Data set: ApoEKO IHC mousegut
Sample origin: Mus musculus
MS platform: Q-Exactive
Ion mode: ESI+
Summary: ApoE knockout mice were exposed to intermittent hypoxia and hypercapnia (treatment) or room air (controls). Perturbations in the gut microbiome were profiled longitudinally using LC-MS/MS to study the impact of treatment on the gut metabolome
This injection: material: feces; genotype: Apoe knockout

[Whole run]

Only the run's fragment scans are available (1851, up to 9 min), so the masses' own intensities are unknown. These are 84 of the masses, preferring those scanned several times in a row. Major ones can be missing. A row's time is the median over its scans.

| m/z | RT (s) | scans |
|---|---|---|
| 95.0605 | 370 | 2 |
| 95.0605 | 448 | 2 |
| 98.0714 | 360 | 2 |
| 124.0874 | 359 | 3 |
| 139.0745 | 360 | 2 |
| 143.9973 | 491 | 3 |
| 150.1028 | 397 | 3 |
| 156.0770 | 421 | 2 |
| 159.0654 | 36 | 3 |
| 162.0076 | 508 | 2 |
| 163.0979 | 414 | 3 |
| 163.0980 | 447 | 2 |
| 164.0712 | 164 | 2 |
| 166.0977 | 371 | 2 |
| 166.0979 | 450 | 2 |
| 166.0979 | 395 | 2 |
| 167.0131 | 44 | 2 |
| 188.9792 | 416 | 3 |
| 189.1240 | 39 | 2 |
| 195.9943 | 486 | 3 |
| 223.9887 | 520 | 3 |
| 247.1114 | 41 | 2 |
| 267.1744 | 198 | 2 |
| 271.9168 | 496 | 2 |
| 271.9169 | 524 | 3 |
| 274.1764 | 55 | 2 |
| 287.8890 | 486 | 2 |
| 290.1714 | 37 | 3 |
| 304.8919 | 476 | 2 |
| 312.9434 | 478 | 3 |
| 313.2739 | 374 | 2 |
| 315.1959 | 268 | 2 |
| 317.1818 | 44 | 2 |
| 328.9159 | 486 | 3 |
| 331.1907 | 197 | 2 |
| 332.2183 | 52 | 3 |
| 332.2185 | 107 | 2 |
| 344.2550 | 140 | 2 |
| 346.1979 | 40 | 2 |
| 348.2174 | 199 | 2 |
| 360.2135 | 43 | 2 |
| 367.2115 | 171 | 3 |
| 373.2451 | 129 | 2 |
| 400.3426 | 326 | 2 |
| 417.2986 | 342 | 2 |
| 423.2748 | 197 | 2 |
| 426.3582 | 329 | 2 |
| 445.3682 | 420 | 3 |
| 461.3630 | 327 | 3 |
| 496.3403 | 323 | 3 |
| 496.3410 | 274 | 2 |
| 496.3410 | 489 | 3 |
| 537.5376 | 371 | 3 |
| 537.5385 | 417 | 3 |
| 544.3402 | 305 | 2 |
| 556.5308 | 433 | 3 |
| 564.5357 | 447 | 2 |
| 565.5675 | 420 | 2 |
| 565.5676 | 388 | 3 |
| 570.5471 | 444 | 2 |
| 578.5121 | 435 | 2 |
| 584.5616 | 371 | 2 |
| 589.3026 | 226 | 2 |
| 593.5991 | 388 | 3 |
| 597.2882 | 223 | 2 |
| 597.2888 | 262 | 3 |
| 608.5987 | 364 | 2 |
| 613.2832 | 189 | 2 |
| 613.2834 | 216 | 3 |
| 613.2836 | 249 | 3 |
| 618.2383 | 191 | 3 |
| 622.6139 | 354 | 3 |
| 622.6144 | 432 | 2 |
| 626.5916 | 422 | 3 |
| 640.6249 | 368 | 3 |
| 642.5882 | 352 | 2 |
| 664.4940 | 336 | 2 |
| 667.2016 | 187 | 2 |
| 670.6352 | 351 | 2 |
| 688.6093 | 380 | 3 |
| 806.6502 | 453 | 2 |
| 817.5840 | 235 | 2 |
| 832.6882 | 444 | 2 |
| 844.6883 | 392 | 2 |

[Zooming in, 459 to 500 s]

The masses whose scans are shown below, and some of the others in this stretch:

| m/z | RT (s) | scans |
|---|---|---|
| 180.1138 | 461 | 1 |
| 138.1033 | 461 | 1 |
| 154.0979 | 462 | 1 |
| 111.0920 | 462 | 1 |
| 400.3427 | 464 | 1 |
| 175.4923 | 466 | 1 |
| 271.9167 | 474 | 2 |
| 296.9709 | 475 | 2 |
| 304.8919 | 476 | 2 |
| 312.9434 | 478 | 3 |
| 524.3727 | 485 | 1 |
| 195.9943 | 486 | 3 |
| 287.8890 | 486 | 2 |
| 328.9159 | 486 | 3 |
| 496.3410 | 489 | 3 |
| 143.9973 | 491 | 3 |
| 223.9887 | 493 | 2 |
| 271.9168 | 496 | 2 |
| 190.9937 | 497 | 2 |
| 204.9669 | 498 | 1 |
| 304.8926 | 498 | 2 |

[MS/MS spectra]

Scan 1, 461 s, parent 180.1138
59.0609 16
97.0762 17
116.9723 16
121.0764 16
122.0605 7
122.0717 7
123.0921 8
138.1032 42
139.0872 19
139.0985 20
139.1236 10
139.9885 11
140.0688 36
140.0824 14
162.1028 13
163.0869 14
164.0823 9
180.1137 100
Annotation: Peaks explained: 139.0872 C7H11N2O+, 138.1032 C7H12N3+, 121.0764 C7H9N2+, 97.0762 C5H9N2+. Composition C9H14N3O+; not identified further.

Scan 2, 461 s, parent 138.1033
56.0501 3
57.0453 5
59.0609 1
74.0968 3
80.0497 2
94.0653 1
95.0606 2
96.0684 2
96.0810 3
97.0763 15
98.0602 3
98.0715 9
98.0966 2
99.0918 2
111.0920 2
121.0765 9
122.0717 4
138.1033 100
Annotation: Assigned ions: 122.0717 C6H8N3+, 121.0765 C7H9N2+, 98.0715 C4H8N3+, 97.0763 C5H9N2+, 96.0810 C6H10N+, 57.0453 C2H5N2+. Composition C7H12N3+; not identified further.

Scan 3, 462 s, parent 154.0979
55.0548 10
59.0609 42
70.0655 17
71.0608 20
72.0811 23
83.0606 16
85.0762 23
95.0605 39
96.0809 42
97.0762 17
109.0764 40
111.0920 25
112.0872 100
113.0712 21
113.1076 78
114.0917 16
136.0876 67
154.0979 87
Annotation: Fragment formulas: 136.0876 C7H10N3+, 112.0872 C5H10N3+, 109.0764 C6H9N2+, 96.0809 C6H10N+, 95.0605 C5H7N2+, 59.0609 C2H7N2+. C7H12N3O+; most likely C7H11N3O as [M+H]+. No structure assigned.
Candidates for C7H11N3O [M+H]+, with the chance of each: N-Acetylhistamine, CC(=O)NCCc1c[nH]cn1 (0.17) | none of these (0.83)

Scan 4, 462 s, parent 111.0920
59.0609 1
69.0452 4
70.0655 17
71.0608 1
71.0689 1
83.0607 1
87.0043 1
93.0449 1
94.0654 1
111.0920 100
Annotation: Composition C6H11N2+; not identified further.

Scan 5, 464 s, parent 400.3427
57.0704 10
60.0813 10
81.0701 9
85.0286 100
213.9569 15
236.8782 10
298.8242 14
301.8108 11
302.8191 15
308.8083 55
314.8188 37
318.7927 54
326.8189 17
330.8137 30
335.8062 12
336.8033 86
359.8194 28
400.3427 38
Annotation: Fragments are those of a acylcarnitine. Mass fits CAR 16:0, C23H45NO4, as [M+H]+.

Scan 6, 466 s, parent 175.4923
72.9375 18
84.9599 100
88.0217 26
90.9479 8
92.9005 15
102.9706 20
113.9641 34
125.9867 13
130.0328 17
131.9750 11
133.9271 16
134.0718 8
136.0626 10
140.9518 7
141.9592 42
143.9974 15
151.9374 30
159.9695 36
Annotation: Likely inorganic or metal-containing ion.

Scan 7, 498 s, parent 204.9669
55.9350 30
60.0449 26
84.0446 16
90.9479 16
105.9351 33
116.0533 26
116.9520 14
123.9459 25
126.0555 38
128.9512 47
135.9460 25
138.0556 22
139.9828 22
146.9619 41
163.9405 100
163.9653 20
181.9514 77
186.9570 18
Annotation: Likely inorganic or metal-containing ion.

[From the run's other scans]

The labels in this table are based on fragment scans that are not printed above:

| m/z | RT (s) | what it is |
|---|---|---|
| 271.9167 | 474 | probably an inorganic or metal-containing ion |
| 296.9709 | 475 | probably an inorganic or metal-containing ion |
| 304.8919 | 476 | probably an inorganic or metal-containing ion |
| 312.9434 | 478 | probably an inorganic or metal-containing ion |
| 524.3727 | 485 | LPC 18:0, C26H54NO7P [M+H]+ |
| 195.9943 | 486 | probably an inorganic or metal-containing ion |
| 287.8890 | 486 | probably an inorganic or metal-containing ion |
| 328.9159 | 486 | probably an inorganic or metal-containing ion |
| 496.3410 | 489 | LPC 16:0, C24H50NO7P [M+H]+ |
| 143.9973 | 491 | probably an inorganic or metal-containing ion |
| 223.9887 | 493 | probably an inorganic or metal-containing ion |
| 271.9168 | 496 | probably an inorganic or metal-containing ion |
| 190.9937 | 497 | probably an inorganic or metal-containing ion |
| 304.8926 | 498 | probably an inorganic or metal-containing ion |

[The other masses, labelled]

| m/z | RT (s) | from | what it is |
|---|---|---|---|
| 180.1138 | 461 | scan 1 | C9H14N3O+ |
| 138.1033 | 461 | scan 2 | C7H12N3+ |
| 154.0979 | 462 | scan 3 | probably C7H11N3O [M+H]+ |
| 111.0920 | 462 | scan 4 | C6H11N2+ |
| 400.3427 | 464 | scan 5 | CAR 16:0, C23H45NO4 [M+H]+ |
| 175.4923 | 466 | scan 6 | probably an inorganic or metal-containing ion |
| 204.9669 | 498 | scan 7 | probably an inorganic or metal-containing ion |